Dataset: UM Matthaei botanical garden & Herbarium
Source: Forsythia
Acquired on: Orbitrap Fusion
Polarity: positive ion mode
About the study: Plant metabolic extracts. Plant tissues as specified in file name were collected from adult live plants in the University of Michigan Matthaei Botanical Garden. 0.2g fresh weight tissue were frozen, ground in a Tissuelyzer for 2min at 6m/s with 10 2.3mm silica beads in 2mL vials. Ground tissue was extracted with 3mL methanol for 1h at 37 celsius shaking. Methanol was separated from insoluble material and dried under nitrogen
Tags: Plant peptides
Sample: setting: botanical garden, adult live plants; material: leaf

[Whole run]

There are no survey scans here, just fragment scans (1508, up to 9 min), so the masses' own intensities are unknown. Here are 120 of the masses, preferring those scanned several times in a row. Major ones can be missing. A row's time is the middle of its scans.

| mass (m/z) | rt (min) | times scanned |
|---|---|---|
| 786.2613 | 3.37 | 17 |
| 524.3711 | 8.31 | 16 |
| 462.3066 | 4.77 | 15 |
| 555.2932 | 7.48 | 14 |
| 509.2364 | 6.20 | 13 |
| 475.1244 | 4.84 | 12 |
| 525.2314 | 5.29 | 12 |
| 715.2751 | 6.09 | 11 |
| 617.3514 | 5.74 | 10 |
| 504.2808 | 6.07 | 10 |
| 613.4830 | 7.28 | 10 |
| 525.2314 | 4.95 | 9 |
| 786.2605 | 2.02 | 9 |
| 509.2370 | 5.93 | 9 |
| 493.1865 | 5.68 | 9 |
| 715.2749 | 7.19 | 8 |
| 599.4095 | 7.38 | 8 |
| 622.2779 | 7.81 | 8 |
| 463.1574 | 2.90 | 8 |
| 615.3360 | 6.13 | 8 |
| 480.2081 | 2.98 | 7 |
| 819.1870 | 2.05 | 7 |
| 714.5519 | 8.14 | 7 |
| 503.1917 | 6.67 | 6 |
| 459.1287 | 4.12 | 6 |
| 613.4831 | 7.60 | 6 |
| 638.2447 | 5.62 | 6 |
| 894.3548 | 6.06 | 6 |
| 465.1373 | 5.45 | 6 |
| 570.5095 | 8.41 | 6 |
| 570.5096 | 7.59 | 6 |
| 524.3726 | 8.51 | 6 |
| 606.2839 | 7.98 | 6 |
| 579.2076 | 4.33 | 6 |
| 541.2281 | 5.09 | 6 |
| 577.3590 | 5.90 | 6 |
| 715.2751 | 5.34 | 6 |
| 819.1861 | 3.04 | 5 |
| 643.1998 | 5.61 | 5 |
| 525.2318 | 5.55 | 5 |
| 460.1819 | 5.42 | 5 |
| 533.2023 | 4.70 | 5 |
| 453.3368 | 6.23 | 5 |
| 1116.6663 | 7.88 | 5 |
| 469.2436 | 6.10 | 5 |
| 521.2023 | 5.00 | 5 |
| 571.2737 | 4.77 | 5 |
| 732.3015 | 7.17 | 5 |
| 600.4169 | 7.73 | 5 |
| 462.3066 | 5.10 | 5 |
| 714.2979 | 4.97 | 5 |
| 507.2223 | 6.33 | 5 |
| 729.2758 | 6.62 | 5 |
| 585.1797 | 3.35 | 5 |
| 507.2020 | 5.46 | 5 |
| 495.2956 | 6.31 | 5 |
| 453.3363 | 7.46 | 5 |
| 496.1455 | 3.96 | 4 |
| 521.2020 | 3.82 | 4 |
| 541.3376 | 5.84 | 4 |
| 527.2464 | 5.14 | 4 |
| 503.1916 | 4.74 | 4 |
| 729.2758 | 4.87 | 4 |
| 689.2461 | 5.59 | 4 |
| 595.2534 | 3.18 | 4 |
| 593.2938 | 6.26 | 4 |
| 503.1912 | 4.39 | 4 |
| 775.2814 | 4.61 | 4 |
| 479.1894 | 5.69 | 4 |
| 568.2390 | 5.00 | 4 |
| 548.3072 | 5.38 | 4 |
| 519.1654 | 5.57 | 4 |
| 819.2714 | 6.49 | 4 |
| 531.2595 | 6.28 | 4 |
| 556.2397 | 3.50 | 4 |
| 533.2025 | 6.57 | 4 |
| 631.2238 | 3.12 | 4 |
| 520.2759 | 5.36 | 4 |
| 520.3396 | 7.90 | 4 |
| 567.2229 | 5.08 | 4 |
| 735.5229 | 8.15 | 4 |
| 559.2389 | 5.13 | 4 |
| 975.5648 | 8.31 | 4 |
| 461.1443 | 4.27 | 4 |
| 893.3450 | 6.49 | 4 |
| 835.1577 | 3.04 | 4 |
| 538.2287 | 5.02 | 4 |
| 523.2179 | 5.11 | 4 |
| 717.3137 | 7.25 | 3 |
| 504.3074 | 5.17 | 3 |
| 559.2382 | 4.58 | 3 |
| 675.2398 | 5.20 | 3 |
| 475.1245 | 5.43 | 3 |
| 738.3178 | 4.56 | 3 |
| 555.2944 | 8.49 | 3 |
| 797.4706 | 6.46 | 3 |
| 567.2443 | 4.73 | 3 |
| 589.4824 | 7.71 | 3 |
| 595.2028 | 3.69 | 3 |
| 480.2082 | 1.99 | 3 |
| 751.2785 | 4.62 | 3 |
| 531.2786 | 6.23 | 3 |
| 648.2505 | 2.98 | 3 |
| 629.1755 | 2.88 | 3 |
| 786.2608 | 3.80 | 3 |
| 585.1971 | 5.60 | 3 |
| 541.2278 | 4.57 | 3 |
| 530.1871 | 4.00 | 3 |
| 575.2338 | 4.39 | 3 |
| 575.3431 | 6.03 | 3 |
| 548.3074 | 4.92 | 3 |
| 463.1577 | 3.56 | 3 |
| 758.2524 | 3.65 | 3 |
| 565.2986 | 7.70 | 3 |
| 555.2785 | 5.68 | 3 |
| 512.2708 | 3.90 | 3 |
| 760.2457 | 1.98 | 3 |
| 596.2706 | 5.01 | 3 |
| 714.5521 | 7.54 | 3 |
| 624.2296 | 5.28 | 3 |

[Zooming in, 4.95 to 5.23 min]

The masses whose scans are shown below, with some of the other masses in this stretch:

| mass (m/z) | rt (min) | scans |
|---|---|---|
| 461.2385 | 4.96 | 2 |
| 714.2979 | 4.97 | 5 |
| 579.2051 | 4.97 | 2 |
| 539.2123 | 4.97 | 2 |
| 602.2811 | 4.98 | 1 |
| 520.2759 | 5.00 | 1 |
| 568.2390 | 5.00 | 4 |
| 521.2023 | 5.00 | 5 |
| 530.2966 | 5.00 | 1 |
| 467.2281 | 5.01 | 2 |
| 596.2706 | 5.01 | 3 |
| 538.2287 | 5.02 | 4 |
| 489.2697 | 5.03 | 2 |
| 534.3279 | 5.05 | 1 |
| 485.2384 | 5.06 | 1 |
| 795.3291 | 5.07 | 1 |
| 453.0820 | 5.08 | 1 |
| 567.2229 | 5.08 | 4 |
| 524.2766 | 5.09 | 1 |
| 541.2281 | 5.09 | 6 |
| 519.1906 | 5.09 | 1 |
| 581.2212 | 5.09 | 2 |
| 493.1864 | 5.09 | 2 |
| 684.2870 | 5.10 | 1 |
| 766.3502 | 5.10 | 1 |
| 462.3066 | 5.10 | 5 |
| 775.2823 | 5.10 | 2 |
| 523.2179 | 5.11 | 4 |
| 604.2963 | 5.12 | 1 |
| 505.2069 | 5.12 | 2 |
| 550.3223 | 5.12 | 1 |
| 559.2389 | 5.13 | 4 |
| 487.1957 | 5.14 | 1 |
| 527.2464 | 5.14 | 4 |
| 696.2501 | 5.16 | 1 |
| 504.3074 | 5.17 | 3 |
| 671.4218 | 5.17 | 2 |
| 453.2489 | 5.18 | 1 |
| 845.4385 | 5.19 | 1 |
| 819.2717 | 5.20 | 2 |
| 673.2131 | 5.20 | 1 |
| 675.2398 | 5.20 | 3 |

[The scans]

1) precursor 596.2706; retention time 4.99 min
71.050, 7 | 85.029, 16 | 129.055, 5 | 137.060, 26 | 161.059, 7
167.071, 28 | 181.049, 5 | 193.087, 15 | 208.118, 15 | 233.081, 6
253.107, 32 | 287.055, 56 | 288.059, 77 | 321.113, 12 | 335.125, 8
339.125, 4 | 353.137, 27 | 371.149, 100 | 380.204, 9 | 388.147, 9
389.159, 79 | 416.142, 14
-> Ion C29H42NO12+, likely [M+NH4]+ of C29H38O12; structure open. Likely class: Lignan glycosides.
Fragment ions: 389.159 = C21H25O7+; 388.147 = C13H26NO12+; 371.149 = C21H23O6+; 321.113 = C20H17O4+; 287.055 = C15H11O6+; 253.107 = C13H17O5+; 233.081 = C13H13O4+; 208.118 = C8H18NO5+; 193.087 = C11H13O3+; 181.049 = C9H9O4+; 167.071 = C9H11O3+; 161.059 = C10H9O2+; 137.060 = C8H9O2+; 129.055 = C6H9O3+; 85.029 = C4H5O2+; 71.050 = C4H7O+

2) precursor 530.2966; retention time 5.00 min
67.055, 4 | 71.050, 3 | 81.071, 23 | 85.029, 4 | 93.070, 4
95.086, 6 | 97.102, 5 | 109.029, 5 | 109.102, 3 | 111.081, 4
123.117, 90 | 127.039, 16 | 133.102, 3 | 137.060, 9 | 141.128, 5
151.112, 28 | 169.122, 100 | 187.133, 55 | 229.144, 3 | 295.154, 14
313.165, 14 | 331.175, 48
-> Ion C26H44NO10+, likely [M+NH4]+ of C26H40O10; structure open. Likely class: Saccharolipids.
Fragment ions: 331.175 = C16H27O7+; 313.165 = C16H25O6+; 295.154 = C16H23O5+; 187.133 = C10H19O3+; 169.122 = C10H17O2+; 151.112 = C10H15O+; 141.128 = C9H17O+; 137.060 = C8H9O2+; 127.039 = C6H7O3+; 123.117 = C9H15+; 109.029 = C6H5O2+; 97.102 = C7H13+; 95.086 = C7H11+; 93.070 = C7H9+; 85.029 = C4H5O2+; 81.071 = C6H9+; 67.055 = C5H7+

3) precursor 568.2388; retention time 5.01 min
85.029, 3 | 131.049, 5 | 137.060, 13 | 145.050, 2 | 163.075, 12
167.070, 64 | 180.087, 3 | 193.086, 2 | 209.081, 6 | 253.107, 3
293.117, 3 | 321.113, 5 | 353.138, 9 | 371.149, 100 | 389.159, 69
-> Level 3: related to the [M+NH4]+ ion of Styraxlignolide f, COc1ccc(CC2C(=O)OCC2Cc2ccc(OC3OC(CO)C(O)C(O)C3O)c(OC)c2)cc1OC, with +O (+15.9949 Da). That gives C27H34O12 ([M+NH4]+). The scaffold is a hypothesis.
Fragment ions: 389.159 = C21H25O7+; 371.149 = C21H23O6+; 293.117 = C19H17O3+; 253.107 = C13H17O5+; 193.086 = C11H13O3+; 180.087 = C6H14NO5+; 167.070 = C9H11O3+; 163.075 = C10H11O2+; 137.060 = C8H9O2+; 85.029 = C4H5O2+

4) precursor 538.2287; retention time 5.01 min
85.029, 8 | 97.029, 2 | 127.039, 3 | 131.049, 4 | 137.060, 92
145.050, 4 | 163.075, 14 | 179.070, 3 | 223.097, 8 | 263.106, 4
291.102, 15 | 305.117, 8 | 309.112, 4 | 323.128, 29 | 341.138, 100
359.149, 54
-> Tentatively Matairesinoside, COc1cc(CC2COC(=O)C2Cc2ccc(OC3OC(CO)C(O)C(O)C3O)c(OC)c2)ccc1O or a related isomer (C26H32O11, [M+NH4]+). Likely class: Lignan glycosides.
Fragment ions: 359.149 = C20H23O6+; 341.138 = C20H21O5+; 291.102 = C19H15O3+; 223.097 = C12H15O4+; 163.075 = C10H11O2+; 137.060 = C8H9O2+; 131.049 = C9H7O+; 85.029 = C4H5O2+

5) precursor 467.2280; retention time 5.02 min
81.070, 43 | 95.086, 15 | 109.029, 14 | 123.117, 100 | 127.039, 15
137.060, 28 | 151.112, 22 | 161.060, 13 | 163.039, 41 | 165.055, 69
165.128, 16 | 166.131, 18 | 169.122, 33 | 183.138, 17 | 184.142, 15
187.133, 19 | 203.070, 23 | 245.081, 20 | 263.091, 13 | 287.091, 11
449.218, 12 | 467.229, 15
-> The ion is C24H35O9+.
Fragment ions: 467.229 = precursor; 449.218 = C24H33O8+ (H2O lost); 263.091 = C14H15O5+; 203.070 = C12H11O3+; 187.133 = C10H19O3+; 183.138 = C11H19O2+; 169.122 = C10H17O2+; 165.128 = C11H17O+; 165.055 = C9H9O3+; 163.039 = C9H7O3+; 161.060 = C10H9O2+; 151.112 = C10H15O+; 137.060 = C8H9O2+; 127.039 = C6H7O3+; 123.117 = C9H15+; 109.029 = C6H5O2+; 95.086 = C7H11+; 81.070 = C6H9+

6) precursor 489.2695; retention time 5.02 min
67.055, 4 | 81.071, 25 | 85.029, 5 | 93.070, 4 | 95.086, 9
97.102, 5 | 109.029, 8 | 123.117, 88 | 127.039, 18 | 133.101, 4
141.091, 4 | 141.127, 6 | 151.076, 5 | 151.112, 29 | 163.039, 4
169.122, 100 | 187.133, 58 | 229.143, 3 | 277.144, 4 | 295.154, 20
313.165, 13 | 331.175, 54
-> The ion is C24H41O10+.
Fragment ions: 331.175 = C16H27O7+; 313.165 = C16H25O6+; 295.154 = C16H23O5+; 187.133 = C10H19O3+; 169.122 = C10H17O2+; 163.039 = C9H7O3+; 151.112 = C10H15O+; 151.076 = C9H11O2+; 141.127 = C9H17O+; 127.039 = C6H7O3+; 123.117 = C9H15+; 109.029 = C6H5O2+; 97.102 = C7H13+; 95.086 = C7H11+; 85.029 = C4H5O2+; 81.071 = C6H9+; 67.055 = C5H7+

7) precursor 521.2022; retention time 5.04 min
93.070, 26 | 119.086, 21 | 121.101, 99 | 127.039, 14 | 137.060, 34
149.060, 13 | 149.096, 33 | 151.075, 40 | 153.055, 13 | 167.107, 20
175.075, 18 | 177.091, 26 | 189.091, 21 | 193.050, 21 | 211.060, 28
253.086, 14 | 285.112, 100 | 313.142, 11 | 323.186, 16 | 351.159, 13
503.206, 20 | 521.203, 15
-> Ion C26H33O11+, likely [M+H]+ of C26H32O11; structure open.
Fragment ions: 521.203 = precursor; 351.159 = C22H23O4+; 323.186 = C18H27O5+; 285.112 = C17H17O4+; 253.086 = C16H13O3+; 211.060 = C10H11O5+; 193.050 = C10H9O4+; 189.091 = C12H13O2+; 177.091 = C11H13O2+; 175.075 = C11H11O2+; 167.107 = C10H15O2+; 153.055 = C8H9O3+; 151.075 = C9H11O2+; 149.096 = C10H13O+; 149.060 = C9H9O2+; 137.060 = C8H9O2+; 127.039 = C6H7O3+; 121.101 = C9H13+; 119.086 = C9H11+; 93.070 = C7H9+

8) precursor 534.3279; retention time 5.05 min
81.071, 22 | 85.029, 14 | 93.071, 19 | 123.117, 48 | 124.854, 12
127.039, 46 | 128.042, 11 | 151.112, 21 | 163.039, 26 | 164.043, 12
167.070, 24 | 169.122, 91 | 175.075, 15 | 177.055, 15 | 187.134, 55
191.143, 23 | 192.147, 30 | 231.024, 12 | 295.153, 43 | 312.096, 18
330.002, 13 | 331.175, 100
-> Ion formula probably C26H48NO10+.
Fragment ions: 331.175 = C16H27O7+; 187.134 = C10H19O3+; 177.055 = C10H9O3+; 175.075 = C11H11O2+; 169.122 = C10H17O2+; 167.070 = C9H11O3+; 163.039 = C9H7O3+; 151.112 = C10H15O+; 127.039 = C6H7O3+; 123.117 = C9H15+; 93.071 = C7H9+; 85.029 = C4H5O2+; 81.071 = C6H9+

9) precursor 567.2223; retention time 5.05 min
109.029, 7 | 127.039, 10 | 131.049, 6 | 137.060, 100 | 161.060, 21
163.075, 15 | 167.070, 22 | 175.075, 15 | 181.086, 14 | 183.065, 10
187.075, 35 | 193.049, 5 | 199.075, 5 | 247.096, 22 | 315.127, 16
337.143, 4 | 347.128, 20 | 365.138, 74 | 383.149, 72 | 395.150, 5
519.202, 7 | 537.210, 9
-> The ion is C31H35O10+.
Fragment ions: 519.202 = C30H31O8+ (CH4O2 lost); 395.150 = C23H23O6+; 383.149 = C22H23O6+; 365.138 = C22H21O5+; 347.128 = C22H19O4+; 193.049 = C10H9O4+; 187.075 = C12H11O2+; 183.065 = C9H11O4+; 181.086 = C10H13O3+; 175.075 = C11H11O2+; 167.070 = C9H11O3+; 163.075 = C10H11O2+; 161.060 = C10H9O2+; 137.060 = C8H9O2+; 131.049 = C9H7O+; 127.039 = C6H7O3+; 109.029 = C6H5O2+

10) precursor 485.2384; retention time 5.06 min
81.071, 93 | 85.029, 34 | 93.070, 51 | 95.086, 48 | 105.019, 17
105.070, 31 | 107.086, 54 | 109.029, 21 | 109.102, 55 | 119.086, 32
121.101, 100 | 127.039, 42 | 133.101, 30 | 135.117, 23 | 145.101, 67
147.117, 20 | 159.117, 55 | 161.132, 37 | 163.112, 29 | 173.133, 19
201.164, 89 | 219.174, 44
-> The ion is C24H37O10+.
Fragment ions: 219.174 = C15H23O+; 201.164 = C15H21+; 173.133 = C13H17+; 163.112 = C11H15O+; 161.132 = C12H17+; 159.117 = C12H15+; 147.117 = C11H15+; 145.101 = C11H13+; 135.117 = C10H15+; 133.101 = C10H13+; 127.039 = C6H7O3+; 121.101 = C9H13+; 119.086 = C9H11+; 109.102 = C8H13+; 109.029 = C6H5O2+; 107.086 = C8H11+; 105.070 = C8H9+; 105.019 = C3H5O4+; 95.086 = C7H11+; 93.070 = C7H9+; 85.029 = C4H5O2+; 81.071 = C6H9+

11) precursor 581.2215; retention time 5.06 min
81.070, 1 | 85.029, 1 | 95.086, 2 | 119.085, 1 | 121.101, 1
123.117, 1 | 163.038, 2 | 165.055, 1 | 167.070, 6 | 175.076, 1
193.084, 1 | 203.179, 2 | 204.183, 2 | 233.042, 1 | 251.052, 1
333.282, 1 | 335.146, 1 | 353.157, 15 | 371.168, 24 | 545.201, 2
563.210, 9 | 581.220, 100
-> Ion C26H38NaO13+, likely [M+Na]+ of C26H38O13; structure open.
Fragment ions: 581.220 = precursor; 563.210 = C26H36NaO12+ (H2O lost); 371.168 = C16H28NaO8+; 353.157 = C16H26NaO7+; 335.146 = C16H24NaO6+; 233.042 = C10H10NaO5+; 203.179 = C15H23+; 167.070 = C9H11O3+; 163.038 = C7H8NaO3+; 123.117 = C9H15+; 119.085 = C9H11+; 95.086 = C7H11+; 85.029 = C4H5O2+
Chance of each structure for C26H38O13 [M+Na]+: C=CC1C(OC2OC(COC(=O)C(C)=CCCC(C)CCO)C(O)C(O)C2O)OC=C(C(=O)O)C1CC(=O)O 12%; none of these 88%

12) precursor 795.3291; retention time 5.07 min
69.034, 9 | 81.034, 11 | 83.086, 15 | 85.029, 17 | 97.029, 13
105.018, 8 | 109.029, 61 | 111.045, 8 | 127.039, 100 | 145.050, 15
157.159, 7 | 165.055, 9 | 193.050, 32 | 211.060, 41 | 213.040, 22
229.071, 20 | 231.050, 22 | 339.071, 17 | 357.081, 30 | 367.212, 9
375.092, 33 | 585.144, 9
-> By mass alone: 157.159 C10H21O+, 127.039 C6H7O3+, 111.045 C6H7O2+, 109.029 C6H5O2+, 105.018 C3H5O4+, 97.029 C5H5O2+, 85.029 C4H5O2+, 83.086 C6H11+, 81.034 C5H5O+, 69.034 C4H5O+. No confident formula. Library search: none.

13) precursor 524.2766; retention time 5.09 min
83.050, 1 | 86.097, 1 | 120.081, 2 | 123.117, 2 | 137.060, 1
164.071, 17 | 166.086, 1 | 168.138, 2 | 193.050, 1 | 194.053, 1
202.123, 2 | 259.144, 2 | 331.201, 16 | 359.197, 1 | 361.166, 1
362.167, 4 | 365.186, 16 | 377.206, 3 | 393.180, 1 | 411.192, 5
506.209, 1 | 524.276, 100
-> By mass alone: 123.117 C9H15+, 120.081 C8H10N+, 86.097 C5H12N+, 83.050 C5H7O+. No confident formula. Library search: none.

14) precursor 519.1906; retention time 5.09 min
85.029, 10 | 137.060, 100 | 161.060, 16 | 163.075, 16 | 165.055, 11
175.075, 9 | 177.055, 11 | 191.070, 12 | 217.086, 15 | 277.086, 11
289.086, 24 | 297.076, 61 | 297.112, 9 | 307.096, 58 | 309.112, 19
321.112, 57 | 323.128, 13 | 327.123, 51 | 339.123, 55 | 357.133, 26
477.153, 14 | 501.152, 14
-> By mass alone: 85.029 C4H5O2+. No confident formula. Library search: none.

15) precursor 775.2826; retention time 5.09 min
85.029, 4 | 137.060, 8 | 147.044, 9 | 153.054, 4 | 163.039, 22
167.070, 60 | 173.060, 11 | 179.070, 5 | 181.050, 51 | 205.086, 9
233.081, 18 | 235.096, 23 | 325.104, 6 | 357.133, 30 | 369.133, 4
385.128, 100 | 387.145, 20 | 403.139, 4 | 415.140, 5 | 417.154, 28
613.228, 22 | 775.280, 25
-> The ion is C38H47O17+. Likely class: Lignan glycosides.
Fragment ions: 775.280 = precursor; 613.228 = C32H37O12+; 415.140 = C22H23O8+; 403.139 = C21H23O8+; 387.145 = C21H23O7+; 385.128 = C21H21O7+; 235.096 = C13H15O4+; 233.081 = C13H13O4+; 205.086 = C12H13O3+; 181.050 = C9H9O4+; 179.070 = C10H11O3+; 173.060 = C11H9O2+; 167.070 = C9H11O3+; 163.039 = C9H7O3+; 153.054 = C8H9O3+; 147.044 = C9H7O2+; 137.060 = C8H9O2+

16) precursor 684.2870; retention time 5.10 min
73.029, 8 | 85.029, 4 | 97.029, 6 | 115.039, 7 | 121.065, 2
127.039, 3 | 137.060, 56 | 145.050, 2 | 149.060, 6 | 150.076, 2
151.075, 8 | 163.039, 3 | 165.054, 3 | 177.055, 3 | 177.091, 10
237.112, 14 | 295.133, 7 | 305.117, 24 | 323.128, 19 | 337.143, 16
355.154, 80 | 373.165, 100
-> Ion C32H46NO15+, likely [M+NH4]+ of C32H42O15; structure open. Likely class: Lignan glycosides.
Fragment ions: 373.165 = C21H25O6+; 355.154 = C21H23O5+; 337.143 = C21H21O4+; 323.128 = C20H19O4+; 305.117 = C20H17O3+; 295.133 = C19H19O3+; 237.112 = C13H17O4+; 177.091 = C11H13O2+; 151.075 = C9H11O2+; 149.060 = C9H9O2+; 137.060 = C8H9O2+; 115.039 = C5H7O3+; 97.029 = C5H5O2+; 85.029 = C4H5O2+; 73.029 = C3H5O2+
Chance of each structure for C32H42O15 [M+NH4]+: COc1ccc(CC2COC(=O)C2Cc2ccc(OC3OC(COC4OCC(O)(CO)C4O)C(O)C(O)C3O)c(OC)c2)cc1OC 12%; none of these 88%

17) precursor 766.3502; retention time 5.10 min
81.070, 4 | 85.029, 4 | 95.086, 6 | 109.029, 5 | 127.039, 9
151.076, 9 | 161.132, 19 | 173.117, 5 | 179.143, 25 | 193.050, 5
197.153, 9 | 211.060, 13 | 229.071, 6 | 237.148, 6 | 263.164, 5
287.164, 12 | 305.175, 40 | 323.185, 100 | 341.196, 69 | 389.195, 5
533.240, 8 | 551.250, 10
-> By mass alone: 127.039 C6H7O3+, 109.029 C6H5O2+, 95.086 C7H11+. No confident formula. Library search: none.

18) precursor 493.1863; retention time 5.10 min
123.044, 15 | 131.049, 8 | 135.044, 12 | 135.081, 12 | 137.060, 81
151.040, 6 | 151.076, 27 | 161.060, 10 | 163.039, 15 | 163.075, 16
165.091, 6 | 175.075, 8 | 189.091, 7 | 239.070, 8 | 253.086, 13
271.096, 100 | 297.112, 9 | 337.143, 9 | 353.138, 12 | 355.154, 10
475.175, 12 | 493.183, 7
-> The ion is C28H29O8+.
Fragment ions: 493.183 = precursor; 475.175 = C28H27O7+ (H2O lost); 355.154 = C21H23O5+; 353.138 = C21H21O5+; 337.143 = C21H21O4+; 297.112 = C18H17O4+; 271.096 = C16H15O4+; 253.086 = C16H13O3+; 239.070 = C15H11O3+; 189.091 = C12H13O2+; 175.075 = C11H11O2+; 165.091 = C10H13O2+; 163.075 = C10H11O2+; 163.039 = C9H7O3+; 161.060 = C10H9O2+; 151.076 = C9H11O2+; 151.040 = C8H7O3+; 137.060 = C8H9O2+; 135.081 = C9H11O+; 135.044 = C8H7O2+; 131.049 = C9H7O+; 123.044 = C7H7O2+

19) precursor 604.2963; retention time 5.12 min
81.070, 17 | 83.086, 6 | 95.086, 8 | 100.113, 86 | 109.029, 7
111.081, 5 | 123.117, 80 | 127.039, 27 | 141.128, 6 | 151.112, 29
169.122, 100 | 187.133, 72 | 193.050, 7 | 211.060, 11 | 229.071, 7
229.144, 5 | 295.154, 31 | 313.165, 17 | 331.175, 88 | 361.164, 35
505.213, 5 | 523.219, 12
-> Ion formula probably C28H46NO13+.
Fragment ions: 523.219 = C26H35O11+; 331.175 = C16H27O7+; 313.165 = C16H25O6+; 295.154 = C16H23O5+; 229.144 = C12H21O4+; 229.071 = C10H13O6+; 211.060 = C10H11O5+; 193.050 = C10H9O4+; 187.133 = C10H19O3+; 169.122 = C10H17O2+; 151.112 = C10H15O+; 141.128 = C9H17O+; 127.039 = C6H7O3+; 123.117 = C9H15+; 111.081 = C7H11O+; 109.029 = C6H5O2+; 95.086 = C7H11+; 83.086 = C6H11+; 81.070 = C6H9+

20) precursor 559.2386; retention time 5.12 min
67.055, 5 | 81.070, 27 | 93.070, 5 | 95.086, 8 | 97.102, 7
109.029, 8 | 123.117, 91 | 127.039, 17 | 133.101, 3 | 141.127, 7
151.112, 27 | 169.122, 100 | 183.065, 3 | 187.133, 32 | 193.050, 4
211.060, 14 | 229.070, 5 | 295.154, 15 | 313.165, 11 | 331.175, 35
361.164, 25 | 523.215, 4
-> Appears at about the same time as scan 11, and together they fit one molecule, C26H38O13, as [M+Na]+ there and [M+H]+ here. The ion is then C26H39O13+.
Fragment ions: 361.164 = C20H25O6+; 331.175 = C16H27O7+; 313.165 = C16H25O6+; 295.154 = C16H23O5+; 229.070 = C10H13O6+; 211.060 = C10H11O5+; 193.050 = C10H9O4+; 187.133 = C10H19O3+; 169.122 = C10H17O2+; 151.112 = C10H15O+; 141.127 = C9H17O+; 127.039 = C6H7O3+; 123.117 = C9H15+; 109.029 = C6H5O2+; 97.102 = C7H13+; 95.086 = C7H11+; 93.070 = C7H9+; 81.070 = C6H9+; 67.055 = C5H7+

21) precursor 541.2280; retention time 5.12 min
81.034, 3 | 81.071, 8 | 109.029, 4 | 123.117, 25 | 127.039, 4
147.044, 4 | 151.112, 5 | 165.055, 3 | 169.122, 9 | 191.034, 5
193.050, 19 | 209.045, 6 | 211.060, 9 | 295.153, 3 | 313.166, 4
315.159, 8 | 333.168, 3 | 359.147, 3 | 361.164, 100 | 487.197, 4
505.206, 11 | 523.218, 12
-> The ion is C26H37O12+.
Fragment ions: 523.218 = C26H35O11+ (H2O lost); 505.206 = C26H33O10+ (2 H2O lost); 487.197 = C26H31O9+ (3 H2O lost); 361.164 = C20H25O6+; 313.166 = C16H25O6+; 211.060 = C10H11O5+; 209.045 = C10H9O5+; 193.050 = C10H9O4+; 191.034 = C10H7O4+; 169.122 = C10H17O2+; 151.112 = C10H15O+; 147.044 = C9H7O2+; 127.039 = C6H7O3+; 123.117 = C9H15+; 109.029 = C6H5O2+; 81.071 = C6H9+

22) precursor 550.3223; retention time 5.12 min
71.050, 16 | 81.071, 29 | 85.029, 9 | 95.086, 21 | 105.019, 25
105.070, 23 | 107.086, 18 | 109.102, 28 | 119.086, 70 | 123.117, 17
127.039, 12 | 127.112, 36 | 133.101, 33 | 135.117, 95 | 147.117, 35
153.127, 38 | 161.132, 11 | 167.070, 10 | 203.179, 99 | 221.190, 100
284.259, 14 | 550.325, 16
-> Ion C26H48NO11+, likely [M+NH4]+ of C26H44O11; structure open.
Fragment ions: 550.325 = precursor; 284.259 = C17H34NO2+; 221.190 = C15H25O+; 203.179 = C15H23+; 167.070 = C9H11O3+; 161.132 = C12H17+; 153.127 = C10H17O+; 147.117 = C11H15+; 135.117 = C10H15+; 133.101 = C10H13+; 127.112 = C8H15O+; 127.039 = C6H7O3+; 123.117 = C9H15+; 119.086 = C9H11+; 109.102 = C8H13+; 107.086 = C8H11+; 105.070 = C8H9+; 105.019 = C3H5O4+; 95.086 = C7H11+; 85.029 = C4H5O2+; 81.071 = C6H9+; 71.050 = C4H7O+

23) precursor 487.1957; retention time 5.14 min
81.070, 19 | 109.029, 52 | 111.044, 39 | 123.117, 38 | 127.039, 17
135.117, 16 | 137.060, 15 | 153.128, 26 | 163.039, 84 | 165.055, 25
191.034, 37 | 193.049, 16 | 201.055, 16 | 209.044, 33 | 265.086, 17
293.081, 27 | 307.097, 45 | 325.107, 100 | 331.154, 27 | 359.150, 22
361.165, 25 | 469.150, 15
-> Formula candidates: C26H31O9+ 0.56. Under C26H31O9+: peaks explained: 361.165 C20H25O6+, 359.150 C20H23O6+, 325.107 C19H17O5+, 307.097 C19H15O4+, 293.081 C18H13O4+, 265.086 C17H13O3+, 209.044 C10H9O5+, 201.055 C12H9O3+, 193.049 C10H9O4+, 191.034 C10H7O4+, 165.055 C9H9O3+, 163.039 C9H7O3+, 153.128 C10H17O+, 137.060 C8H9O2+, 135.117 C10H15+, 127.039 C6H7O3+, 123.117 C9H15+, 111.044 C6H7O2+, 109.029 C6H5O2+, 81.070 C6H9+. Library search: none.

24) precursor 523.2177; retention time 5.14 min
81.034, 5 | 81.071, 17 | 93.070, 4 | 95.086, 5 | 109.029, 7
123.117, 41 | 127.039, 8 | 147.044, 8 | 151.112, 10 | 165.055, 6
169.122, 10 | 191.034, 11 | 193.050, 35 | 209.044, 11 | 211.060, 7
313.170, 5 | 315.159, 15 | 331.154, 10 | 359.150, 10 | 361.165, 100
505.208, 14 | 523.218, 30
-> The ion is C26H35O11+.
Fragment ions: 523.218 = precursor; 505.208 = C26H33O10+ (H2O lost); 361.165 = C20H25O6+; 359.150 = C20H23O6+; 315.159 = C19H23O4+; 211.060 = C10H11O5+; 209.044 = C10H9O5+; 193.050 = C10H9O4+; 191.034 = C10H7O4+; 169.122 = C10H17O2+; 165.055 = C9H9O3+; 151.112 = C10H15O+; 147.044 = C9H7O2+; 127.039 = C6H7O3+; 123.117 = C9H15+; 109.029 = C6H5O2+; 95.086 = C7H11+; 93.070 = C7H9+; 81.071 = C6H9+; 81.034 = C5H5O+

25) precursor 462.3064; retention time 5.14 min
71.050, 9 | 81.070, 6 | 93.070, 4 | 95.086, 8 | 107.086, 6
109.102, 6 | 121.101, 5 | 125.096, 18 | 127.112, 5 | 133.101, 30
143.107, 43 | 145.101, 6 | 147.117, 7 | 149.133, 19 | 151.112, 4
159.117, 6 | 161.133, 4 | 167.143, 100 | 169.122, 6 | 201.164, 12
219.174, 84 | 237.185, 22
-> Ion C23H44NO8+, likely [M+NH4]+ of C23H40O8; structure open.
Fragment ions: 237.185 = C15H25O2+; 219.174 = C15H23O+; 201.164 = C15H21+; 169.122 = C10H17O2+; 167.143 = C11H19O+; 161.133 = C12H17+; 159.117 = C12H15+; 151.112 = C10H15O+; 149.133 = C11H17+; 147.117 = C11H15+; 145.101 = C11H13+; 143.107 = C8H15O2+; 133.101 = C10H13+; 127.112 = C8H15O+; 125.096 = C8H13O+; 121.101 = C9H13+; 109.102 = C8H13+; 107.086 = C8H11+; 95.086 = C7H11+; 81.070 = C6H9+; 71.050 = C4H7O+

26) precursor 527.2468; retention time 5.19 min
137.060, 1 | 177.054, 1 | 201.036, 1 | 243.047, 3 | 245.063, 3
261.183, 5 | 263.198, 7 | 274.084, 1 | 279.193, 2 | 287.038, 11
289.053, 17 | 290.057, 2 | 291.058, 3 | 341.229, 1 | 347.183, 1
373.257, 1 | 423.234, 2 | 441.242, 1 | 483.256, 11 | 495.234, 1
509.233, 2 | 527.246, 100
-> Ion C24H40NaO11+, likely [M+Na]+ of C24H40O11; structure open.
Fragment ions: 527.246 = precursor; 483.256 = C23H40NaO9+ (CO2 lost); 347.183 = C18H28NaO5+; 289.053 = C9H14NaO9+; 287.038 = C9H12NaO9+; 279.193 = C15H28NaO3+; 263.198 = C15H28NaO2+; 261.183 = C15H26NaO2+; 245.063 = C8H14NaO7+; 243.047 = C8H12NaO7+; 177.054 = C10H9O3+; 137.060 = C8H9O2+

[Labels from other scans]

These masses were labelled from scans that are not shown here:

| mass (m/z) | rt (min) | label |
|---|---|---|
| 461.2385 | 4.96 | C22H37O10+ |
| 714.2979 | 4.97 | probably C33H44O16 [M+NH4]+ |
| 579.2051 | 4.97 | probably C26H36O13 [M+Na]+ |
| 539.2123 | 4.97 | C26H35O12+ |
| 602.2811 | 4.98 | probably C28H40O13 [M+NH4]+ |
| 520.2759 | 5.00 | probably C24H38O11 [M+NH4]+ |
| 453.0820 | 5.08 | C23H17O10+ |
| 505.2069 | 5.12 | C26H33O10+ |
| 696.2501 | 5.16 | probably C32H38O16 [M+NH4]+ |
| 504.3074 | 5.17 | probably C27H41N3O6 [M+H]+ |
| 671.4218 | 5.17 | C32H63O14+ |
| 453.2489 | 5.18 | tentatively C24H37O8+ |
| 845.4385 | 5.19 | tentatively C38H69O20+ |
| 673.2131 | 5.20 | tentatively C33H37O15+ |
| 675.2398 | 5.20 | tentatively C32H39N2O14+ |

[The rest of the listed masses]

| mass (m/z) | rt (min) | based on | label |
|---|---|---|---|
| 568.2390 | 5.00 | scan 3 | probably C27H34O12 [M+NH4]+ |
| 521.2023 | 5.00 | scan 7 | probably C26H32O11 [M+H]+ |
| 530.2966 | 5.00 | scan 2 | probably C26H40O10 [M+NH4]+ |
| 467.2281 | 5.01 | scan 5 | C24H35O9+ |
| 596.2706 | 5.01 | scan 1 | probably C29H38O12 [M+NH4]+ |
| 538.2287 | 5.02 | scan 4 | tentatively Matairesinoside or an isomer, C26H32O11 [M+NH4]+ |
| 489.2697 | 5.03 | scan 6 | C24H41O10+ |
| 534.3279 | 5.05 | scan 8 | tentatively C26H48NO10+ |
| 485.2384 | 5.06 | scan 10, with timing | probably [M+H-H2O]+ of the molecule that gives 520.2759 (C24H38O11) |
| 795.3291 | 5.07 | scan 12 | not assigned |
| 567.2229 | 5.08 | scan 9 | C31H35O10+ |
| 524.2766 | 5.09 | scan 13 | not assigned |
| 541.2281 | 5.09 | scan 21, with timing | probably [M+H-H2O]+ of the molecule that gives 559.2389 (C26H38O13) |
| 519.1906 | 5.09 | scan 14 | not assigned |
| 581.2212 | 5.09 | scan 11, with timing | probably [M+Na]+ of the molecule that gives 559.2389 (C26H38O13) |
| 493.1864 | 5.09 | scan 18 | C28H29O8+ |
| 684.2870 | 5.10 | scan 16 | probably C32H42O15 [M+NH4]+ |
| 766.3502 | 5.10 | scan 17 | not assigned |
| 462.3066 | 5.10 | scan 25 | probably C23H40O8 [M+NH4]+ |
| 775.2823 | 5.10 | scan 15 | C38H47O17+ |
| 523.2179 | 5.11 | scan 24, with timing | probably [M+H-2H2O]+ of the molecule that gives 559.2389 (C26H38O13) |
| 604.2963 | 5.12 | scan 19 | tentatively C28H46NO13+ |
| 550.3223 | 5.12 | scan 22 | probably C26H44O11 [M+NH4]+ |
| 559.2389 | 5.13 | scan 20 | probably C26H38O13 [M+H]+ |
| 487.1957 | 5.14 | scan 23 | not assigned |
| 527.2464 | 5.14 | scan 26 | probably C24H40O11 [M+Na]+ |
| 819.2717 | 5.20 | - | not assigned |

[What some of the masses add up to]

- At 5.00 min, 2 masses probably come from one molecule, C24H38O11: 520.2759 [M+NH4]+ and 485.2384 [M+H-H2O]+.
- At 5.13 min, 4 masses probably come from one molecule, C26H38O13: 559.2389 [M+H]+, 581.2212 [M+Na]+, 541.2281 [M+H-H2O]+ and 523.2179 [M+H-2H2O]+.